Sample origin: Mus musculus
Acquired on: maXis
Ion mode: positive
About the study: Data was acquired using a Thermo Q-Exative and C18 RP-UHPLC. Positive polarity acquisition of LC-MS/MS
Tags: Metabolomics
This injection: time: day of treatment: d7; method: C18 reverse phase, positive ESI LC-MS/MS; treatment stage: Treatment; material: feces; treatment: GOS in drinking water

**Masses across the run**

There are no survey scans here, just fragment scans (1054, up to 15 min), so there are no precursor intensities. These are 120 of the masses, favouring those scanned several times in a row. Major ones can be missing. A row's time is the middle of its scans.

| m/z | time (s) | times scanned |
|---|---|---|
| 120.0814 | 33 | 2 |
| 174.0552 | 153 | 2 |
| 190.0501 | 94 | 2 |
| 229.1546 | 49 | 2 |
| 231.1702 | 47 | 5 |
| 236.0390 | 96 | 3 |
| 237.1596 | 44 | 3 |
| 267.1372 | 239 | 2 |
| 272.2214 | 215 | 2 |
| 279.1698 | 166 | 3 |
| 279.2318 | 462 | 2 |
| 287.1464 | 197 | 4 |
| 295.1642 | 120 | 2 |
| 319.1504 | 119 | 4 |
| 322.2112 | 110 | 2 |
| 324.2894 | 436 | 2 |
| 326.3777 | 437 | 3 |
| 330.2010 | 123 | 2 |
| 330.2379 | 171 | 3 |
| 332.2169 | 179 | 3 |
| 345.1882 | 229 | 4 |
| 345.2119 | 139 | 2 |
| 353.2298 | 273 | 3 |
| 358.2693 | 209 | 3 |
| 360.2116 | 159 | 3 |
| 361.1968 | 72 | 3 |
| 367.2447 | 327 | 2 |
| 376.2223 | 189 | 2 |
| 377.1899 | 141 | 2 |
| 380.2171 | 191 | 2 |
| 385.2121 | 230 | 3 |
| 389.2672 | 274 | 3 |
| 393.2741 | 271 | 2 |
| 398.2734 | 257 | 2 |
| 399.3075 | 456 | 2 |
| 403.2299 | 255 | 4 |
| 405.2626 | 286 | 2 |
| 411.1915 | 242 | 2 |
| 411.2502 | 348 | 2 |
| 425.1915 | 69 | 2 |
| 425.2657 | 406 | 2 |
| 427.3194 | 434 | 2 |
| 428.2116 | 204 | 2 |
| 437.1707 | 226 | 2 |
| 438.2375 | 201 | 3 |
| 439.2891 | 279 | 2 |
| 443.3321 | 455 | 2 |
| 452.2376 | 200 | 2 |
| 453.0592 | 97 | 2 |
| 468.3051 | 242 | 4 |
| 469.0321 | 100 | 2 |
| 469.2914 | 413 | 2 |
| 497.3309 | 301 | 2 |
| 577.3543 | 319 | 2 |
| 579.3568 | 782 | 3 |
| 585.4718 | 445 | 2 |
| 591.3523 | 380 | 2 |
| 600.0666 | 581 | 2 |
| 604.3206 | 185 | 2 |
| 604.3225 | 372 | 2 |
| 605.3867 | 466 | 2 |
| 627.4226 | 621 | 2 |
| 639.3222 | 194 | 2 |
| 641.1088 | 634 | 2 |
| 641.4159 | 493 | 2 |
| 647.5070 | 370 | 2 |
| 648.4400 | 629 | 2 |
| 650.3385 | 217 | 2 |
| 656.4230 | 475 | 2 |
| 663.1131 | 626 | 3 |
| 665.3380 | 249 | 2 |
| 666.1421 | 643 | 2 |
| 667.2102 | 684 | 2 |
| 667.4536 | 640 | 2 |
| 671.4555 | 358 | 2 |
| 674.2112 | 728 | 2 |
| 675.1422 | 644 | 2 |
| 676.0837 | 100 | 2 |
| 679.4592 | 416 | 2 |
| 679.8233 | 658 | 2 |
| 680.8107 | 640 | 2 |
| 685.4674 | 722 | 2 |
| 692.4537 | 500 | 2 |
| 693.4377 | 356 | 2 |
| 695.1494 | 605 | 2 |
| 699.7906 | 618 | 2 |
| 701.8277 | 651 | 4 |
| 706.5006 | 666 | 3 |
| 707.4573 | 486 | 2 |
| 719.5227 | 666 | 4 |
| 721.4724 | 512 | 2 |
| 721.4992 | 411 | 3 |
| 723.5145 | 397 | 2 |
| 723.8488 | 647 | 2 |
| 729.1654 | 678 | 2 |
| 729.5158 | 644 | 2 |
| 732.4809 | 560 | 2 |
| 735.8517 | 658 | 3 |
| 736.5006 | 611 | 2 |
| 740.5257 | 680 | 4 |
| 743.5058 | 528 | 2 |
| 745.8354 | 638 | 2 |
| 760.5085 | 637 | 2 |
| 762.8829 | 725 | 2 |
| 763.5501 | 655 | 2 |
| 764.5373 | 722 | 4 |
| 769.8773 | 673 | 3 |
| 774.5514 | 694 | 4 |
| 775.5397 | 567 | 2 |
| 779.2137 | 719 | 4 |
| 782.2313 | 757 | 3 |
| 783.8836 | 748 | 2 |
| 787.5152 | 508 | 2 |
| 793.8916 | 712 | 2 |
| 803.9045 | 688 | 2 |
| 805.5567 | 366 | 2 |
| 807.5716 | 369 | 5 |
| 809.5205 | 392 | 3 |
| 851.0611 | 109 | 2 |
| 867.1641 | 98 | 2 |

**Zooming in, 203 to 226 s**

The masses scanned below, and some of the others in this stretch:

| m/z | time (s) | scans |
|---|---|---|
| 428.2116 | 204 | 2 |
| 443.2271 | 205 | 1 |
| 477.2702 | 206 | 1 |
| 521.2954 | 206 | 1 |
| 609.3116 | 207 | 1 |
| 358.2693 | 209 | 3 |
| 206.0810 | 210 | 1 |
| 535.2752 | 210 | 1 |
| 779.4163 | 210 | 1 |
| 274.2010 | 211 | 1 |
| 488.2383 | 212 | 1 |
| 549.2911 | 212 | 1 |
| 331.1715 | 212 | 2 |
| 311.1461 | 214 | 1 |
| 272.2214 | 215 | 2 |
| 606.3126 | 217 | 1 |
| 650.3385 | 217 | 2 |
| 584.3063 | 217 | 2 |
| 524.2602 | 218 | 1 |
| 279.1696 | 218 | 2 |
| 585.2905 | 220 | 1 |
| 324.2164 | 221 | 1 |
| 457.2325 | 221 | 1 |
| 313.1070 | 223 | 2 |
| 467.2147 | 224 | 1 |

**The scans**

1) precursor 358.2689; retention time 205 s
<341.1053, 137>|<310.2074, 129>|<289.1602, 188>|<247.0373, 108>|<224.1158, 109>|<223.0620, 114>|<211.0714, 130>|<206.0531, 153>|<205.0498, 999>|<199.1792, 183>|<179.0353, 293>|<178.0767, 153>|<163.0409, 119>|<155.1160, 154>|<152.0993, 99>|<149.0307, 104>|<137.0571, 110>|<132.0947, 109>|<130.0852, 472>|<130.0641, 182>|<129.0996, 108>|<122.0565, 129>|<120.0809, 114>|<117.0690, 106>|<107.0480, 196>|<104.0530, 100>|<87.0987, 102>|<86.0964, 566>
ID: Ion formula probably C18H36N3O4+. A better scan would help confirm this.

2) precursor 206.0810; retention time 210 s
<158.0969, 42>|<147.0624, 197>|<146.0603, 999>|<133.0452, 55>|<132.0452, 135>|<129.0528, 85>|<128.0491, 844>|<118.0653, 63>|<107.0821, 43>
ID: Likely formula C11H11NO3 ([M+H]+, ion C11H12NO3+). Confidence 0.72.
Fragment ions:
146.0603: C9H8NO+
128.0491: C9H6N+
118.0653: C8H8N+

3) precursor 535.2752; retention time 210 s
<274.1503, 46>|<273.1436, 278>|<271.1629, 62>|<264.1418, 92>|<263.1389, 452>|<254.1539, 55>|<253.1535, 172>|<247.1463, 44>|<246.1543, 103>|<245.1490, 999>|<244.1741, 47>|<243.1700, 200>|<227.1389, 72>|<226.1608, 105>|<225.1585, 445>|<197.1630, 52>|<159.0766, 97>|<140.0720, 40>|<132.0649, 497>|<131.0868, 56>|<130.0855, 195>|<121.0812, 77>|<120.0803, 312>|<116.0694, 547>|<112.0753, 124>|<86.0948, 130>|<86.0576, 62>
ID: Likely formula C26H38N4O8 ([M+H]+, ion C26H39N4O8+). Confidence 0.91. Likely class: Polypeptides.
Fragment ions:
273.1436: C12H21N2O5+
263.1389: C14H19N2O3+
253.1535: C13H21N2O3+
247.1463: C19H19+
245.1490: C11H21N2O4+
243.1700: C12H23N2O3+
227.1389: C11H19N2O3+
225.1585: C12H21N2O2+
159.0766: C6H11N2O3+
132.0649: C5H10NO3+
130.0855: C6H12NO2+
120.0803: C8H10N+
116.0694: C5H10NO2+
112.0753: C6H10NO+

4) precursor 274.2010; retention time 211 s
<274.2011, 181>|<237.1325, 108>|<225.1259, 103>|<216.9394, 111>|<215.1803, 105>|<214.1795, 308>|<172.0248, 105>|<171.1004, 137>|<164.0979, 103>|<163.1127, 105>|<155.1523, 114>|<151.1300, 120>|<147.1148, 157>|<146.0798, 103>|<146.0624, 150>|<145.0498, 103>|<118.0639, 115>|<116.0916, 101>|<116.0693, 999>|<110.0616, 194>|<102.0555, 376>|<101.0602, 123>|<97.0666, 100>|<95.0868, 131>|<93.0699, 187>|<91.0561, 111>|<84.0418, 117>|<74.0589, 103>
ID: Likely formula C14H27NO4 ([M+H]+, ion C14H28NO4+). Confidence 0.77.
Fragment ions:
274.2011: C14H28NO4+ precursor
214.1795: C12H24NO2+
171.1004: C9H15O3+
146.0798: C6H12NO3+
145.0498: C6H9O4+
118.0639: C8H8N+
116.0693: C5H10NO2+
102.0555: C4H8NO2+
101.0602: C5H9O2+
93.0699: C7H9+
74.0589: C3H8NO+
Chance of each structure for C14H27NO4 [M+H]+:
3-[2-carboxyethyl(2-ethylhexyl)amino]propanoic acid, CCCCC(CC)CN(CCC(=O)O)CCC(=O)O 0.06
3-[2-carboxyethyl(octyl)amino]propanoic acid, CCCCCCCCN(CCC(=O)O)CCC(=O)O 0.05
something else 0.89

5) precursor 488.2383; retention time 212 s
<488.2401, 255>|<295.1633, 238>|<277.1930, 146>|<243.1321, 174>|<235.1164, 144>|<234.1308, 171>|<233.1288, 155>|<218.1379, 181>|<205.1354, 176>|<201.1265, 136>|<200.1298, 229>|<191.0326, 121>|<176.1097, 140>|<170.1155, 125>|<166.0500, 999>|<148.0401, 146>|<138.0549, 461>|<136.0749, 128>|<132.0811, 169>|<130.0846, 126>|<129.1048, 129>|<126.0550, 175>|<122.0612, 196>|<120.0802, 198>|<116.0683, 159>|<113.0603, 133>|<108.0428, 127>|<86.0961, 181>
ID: Low-mass fragments fit 138.0549 C7H8NO2+, 132.0811 C9H10N+, 126.0550 C6H8NO2+, 120.0802 C8H10N+, 86.0961 C5H12N+. Possible markers: 120.0802 (phenylalanine immonium), 86.0961 (leucine or isoleucine immonium).

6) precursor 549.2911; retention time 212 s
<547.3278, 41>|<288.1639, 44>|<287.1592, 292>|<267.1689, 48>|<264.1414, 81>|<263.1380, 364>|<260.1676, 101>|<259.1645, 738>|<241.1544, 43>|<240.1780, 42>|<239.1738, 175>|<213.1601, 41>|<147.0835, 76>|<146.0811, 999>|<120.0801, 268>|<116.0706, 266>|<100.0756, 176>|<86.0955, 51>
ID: Ion formula probably C27H41N4O8+. Confidence 0.63.
Fragment ions:
287.1592: C13H23N2O5+
267.1689: C14H23N2O3+
263.1380: C14H19N2O3+
259.1645: C12H23N2O4+
241.1544: C12H21N2O3+
239.1738: C13H23N2O2+
213.1601: C11H21N2O2+
146.0811: C6H12NO3+
120.0801: C8H10N+
116.0706: C5H10NO2+
100.0756: C5H10NO+
86.0955: C5H12N+

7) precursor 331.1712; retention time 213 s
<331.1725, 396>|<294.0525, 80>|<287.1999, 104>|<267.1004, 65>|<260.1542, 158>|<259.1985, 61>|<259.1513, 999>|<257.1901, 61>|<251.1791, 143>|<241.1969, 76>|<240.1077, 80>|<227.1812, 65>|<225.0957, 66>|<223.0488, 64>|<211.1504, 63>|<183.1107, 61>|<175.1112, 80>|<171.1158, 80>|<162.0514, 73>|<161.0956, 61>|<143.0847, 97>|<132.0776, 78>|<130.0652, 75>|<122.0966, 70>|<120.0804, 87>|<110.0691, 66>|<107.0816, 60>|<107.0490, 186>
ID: Low-mass fragments fit 171.1158 C13H15+, 143.0847 C11H11+, 130.0652 C9H8N+, 122.0966 C8H12N+, 120.0804 C8H10N+, 107.0490 C7H7O+. Ranked ion formulas (unconfirmed): C20H27O2S+ 0.19.

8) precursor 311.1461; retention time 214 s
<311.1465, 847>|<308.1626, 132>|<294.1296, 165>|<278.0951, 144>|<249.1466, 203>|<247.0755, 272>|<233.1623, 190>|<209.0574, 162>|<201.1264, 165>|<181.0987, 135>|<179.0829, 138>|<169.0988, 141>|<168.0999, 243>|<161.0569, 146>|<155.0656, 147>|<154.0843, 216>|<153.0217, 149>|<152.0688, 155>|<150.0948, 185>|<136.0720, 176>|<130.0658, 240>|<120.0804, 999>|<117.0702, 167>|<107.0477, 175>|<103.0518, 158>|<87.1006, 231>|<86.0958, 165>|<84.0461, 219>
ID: Ion formula probably C12H19N6O4+. This spectrum alone may not be enough to confirm it.

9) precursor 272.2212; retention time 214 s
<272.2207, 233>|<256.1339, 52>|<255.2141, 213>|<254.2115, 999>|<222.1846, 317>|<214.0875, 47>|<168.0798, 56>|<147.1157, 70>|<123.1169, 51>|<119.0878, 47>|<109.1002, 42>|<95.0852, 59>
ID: Likely formula C15H29NO3 ([M+H]+, ion C15H30NO3+). Confidence 0.94.
Fragment ions:
272.2207: C15H30NO3+ precursor
254.2115: C15H28NO2+
222.1846: C14H24NO+
147.1157: C11H15+
123.1169: C9H15+
109.1002: C8H13+
95.0852: C7H11+
Chance of each structure for C15H29NO3 [M+H]+:
COC(=O)CCCCCCCC1CCC(O)C(C)N1 0.27
something else 0.73

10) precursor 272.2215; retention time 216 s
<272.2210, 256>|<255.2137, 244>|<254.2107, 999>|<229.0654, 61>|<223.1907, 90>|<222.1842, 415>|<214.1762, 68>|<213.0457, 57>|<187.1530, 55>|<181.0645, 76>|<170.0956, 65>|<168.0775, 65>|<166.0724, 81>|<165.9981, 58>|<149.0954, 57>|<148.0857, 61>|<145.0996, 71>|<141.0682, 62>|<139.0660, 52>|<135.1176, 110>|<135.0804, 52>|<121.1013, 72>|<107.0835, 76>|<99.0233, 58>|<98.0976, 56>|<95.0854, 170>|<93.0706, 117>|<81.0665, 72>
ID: Composition C15H30NO3+; not identified further. Confidence 0.99.
Fragment ions:
272.2210: C15H30NO3+ precursor
254.2107: C15H28NO2+
222.1842: C14H24NO+
149.0954: C10H13O+
135.0804: C9H11O+
121.1013: C9H13+
95.0854: C7H11+
93.0706: C7H9+

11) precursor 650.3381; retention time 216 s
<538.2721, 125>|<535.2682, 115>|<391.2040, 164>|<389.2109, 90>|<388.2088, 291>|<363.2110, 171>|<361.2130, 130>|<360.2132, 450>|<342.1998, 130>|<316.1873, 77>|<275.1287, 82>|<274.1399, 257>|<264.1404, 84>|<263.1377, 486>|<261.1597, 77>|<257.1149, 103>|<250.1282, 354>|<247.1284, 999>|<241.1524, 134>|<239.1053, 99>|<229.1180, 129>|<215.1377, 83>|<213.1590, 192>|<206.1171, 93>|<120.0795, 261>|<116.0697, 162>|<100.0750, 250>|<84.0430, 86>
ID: Likely formula C31H47N5O10 ([M+H]+, ion C31H48N5O10+). Confidence 0.79. Likely class: Carboxylic acids and derivatives.
Fragment ions:
538.2721: C26H40N3O9+
535.2682: C30H37N3O6+•
391.2040: C12H31N4O10+
361.2130: C20H29N2O4+
342.1998: C16H28N3O5+
275.1287: C17H15N4+
274.1399: C11H20N3O5+
263.1377: C14H19N2O3+
261.1597: C15H21N2O2+
257.1149: C14H15N3O2+•
247.1284: C10H19N2O5+
241.1524: C10H19N5O2+•
239.1053: C16H15O2+
229.1180: C10H17N2O4+
215.1377: C10H19N2O3+
213.1590: C11H21N2O2+
206.1171: C12H16NO2+
120.0795: C8H10N+
116.0697: C5H10NO2+
100.0750: C5H10NO+

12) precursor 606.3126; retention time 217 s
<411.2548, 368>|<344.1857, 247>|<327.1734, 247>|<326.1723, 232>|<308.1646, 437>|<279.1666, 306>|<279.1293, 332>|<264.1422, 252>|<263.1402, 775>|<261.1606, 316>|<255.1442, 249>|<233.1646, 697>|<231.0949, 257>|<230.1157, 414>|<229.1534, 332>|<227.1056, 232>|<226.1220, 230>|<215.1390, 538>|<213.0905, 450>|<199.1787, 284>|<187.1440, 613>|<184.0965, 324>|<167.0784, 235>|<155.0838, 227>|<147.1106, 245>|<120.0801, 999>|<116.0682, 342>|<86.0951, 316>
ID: Ion formula probably C29H44N5O9+. Confidence 0.53.
Fragment ions:
411.2548: C27H31N4+
344.1857: C20H26NO4+
327.1734: C24H23O+
308.1646: C20H22NO2+
279.1293: C9H19N4O6+
263.1402: C17H17N3+•
233.1646: C14H21N2O+
231.0949: C7H13N5O4+•
229.1534: C11H21N2O3+
227.1056: C15H15O2+
226.1220: C15H16NO+
215.1390: C10H19N2O3+
213.0905: C14H13O2+
187.1440: C9H19N2O2+
184.0965: C9H14NO3+
120.0801: C8H10N+

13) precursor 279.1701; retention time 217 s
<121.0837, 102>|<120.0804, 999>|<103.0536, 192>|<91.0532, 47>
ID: Composition C15H23N2O3+; not identified further. Confidence 1.00. Likely class: Carboxylic acids and derivatives.
Fragment ions:
120.0804: C8H10N+
103.0536: C8H7+
91.0532: C7H7+

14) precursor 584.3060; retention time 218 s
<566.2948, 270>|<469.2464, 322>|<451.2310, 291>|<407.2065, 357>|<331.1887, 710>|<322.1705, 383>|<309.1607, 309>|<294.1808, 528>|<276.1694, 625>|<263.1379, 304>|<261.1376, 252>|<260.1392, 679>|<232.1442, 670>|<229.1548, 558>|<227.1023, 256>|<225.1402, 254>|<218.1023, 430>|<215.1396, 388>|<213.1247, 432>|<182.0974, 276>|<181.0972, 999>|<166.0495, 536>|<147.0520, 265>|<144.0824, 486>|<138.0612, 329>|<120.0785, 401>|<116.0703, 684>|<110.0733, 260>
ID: Precursor loses H2O to 566.2948. Low-mass fragments fit 116.0703 C5H10NO2+.

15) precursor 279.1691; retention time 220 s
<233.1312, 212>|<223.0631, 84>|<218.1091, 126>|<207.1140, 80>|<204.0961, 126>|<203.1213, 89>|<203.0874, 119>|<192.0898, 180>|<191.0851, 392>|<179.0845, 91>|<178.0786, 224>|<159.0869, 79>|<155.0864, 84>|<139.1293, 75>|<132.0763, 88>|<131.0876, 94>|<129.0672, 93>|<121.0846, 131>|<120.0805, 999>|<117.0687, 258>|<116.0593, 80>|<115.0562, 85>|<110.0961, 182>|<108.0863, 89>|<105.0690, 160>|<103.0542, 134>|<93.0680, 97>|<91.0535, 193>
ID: Likely formula C15H22N2O3 ([M+H]+, ion C15H23N2O3+). Confidence 0.78.
Fragment ions:
120.0805: C8H10N+
117.0687: C9H9+
110.0961: C7H12N+
105.0690: C8H9+
103.0542: C8H7+
91.0535: C7H7+

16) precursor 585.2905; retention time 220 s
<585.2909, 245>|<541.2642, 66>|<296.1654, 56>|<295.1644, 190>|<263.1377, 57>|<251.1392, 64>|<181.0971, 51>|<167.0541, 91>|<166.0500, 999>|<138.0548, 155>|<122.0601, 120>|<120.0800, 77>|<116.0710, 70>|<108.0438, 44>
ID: Low-mass fragments fit 138.0548 C7H8NO2+, 122.0601 C7H8NO+, 120.0800 C8H10N+, 116.0710 C5H10NO2+. Ranked ion formulas (unconfirmed): C30H41N4O8+ 0.09.

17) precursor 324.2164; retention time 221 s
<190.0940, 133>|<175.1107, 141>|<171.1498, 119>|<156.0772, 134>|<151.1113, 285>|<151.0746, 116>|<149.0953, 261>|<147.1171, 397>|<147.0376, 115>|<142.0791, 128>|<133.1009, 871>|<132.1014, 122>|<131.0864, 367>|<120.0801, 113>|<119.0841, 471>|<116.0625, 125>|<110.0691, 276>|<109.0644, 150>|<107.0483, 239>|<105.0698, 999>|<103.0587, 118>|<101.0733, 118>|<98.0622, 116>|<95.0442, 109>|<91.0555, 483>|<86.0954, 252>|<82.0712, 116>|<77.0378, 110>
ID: Likely formula C18H29NO4 ([M+H]+, ion C18H30NO4+). Confidence 0.78.
Fragment ions:
175.1107: C12H15O+
151.1113: C10H15O+
151.0746: C9H11O2+
149.0953: C10H13O+
147.1171: C11H15+
133.1009: C10H13+
132.1014: C6H14NO2+
120.0801: C8H10N+
116.0625: C9H8+•
109.0644: C7H9O+
107.0483: C7H7O+
105.0698: C8H9+
86.0954: C5H12N+
77.0378: C6H5+

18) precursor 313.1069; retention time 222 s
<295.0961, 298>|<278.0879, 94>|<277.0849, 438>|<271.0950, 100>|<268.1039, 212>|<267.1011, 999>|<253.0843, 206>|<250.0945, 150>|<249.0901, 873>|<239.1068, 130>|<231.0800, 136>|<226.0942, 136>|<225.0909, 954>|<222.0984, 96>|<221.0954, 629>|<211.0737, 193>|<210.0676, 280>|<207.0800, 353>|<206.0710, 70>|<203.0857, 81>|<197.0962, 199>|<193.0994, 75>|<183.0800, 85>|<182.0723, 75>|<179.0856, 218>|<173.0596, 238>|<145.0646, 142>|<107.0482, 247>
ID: Composition C18H17O5+; not identified further. Confidence 1.00.
Fragment ions:
295.0961: C18H15O4+
277.0849: C18H13O3+
271.0950: C16H15O4+
267.1011: C17H15O3+
253.0843: C16H13O3+
249.0901: C17H13O2+
239.1068: C16H15O2+
231.0800: C17H11O+
225.0909: C15H13O2+
221.0954: C16H13O+
211.0737: C14H11O2+
210.0676: C14H10O2+•
207.0800: C15H11O+
203.0857: C16H11+
197.0962: C14H13O+
183.0800: C13H11O+
179.0856: C14H11+
173.0596: C11H9O2+
145.0646: C10H9O+
107.0482: C7H7O+

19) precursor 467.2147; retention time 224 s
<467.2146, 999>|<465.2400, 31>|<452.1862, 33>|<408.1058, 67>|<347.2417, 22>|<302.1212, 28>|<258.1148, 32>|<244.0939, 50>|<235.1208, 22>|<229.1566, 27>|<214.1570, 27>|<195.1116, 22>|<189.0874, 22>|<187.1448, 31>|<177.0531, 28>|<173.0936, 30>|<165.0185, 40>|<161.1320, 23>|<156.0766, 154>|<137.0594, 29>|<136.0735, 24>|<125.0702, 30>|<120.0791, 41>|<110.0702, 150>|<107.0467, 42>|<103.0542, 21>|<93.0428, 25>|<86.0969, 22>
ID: Ion formula probably C24H32N2NaO6+. Another ion of the same compound would help confirm this. Confidence 0.75.
Fragment ions:
467.2146: C24H32N2NaO6+ precursor
302.1212: C14H19N2NaO4+•
244.0939: C12H15NNaO3+
235.1208: C14H16N2Na+
229.1566: C14H22NaO+
214.1570: C13H21NNa+
195.1116: C10H15N2O2+
177.0531: C10H9O3+
173.0936: C10H14NaO+
165.0185: C8H5O4+
161.1320: C12H17+
137.0594: C8H9O2+
136.0735: C6H11NNaO+
125.0702: C6H9N2O+
107.0467: C5H8NaO+
103.0542: C8H7+
93.0428: C3H6N2Na+
86.0969: C5H12N+

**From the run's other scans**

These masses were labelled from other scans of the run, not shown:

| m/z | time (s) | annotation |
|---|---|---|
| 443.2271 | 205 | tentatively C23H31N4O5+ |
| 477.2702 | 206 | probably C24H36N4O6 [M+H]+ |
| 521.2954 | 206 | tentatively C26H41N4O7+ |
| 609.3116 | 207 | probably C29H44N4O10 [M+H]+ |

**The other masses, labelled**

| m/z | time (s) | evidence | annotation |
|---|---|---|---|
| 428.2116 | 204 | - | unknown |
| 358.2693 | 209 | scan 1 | tentatively C18H36N3O4+ |
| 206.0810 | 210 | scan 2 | probably C11H11NO3 [M+H]+ |
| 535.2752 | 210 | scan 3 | probably C26H38N4O8 [M+H]+ |
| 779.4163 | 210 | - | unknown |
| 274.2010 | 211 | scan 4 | probably C14H27NO4 [M+H]+ |
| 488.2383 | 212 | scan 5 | unknown |
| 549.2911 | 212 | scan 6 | tentatively C27H41N4O8+ |
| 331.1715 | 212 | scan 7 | unknown |
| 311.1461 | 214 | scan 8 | tentatively C12H19N6O4+ |
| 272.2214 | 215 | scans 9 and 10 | probably C15H29NO3 [M+H]+ |
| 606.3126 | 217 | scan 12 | tentatively C29H44N5O9+ |
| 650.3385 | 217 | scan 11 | probably C31H47N5O10 [M+H]+ |
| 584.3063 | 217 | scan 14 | unknown |
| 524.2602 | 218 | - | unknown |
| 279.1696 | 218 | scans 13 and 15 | probably C15H22N2O3 [M+H]+ |
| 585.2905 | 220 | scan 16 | unknown |
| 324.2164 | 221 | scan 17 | probably C18H29NO4 [M+H]+ |
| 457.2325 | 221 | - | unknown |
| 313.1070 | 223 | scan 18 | C18H17O5+ |
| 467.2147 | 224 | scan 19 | tentatively C24H32N2NaO6+ |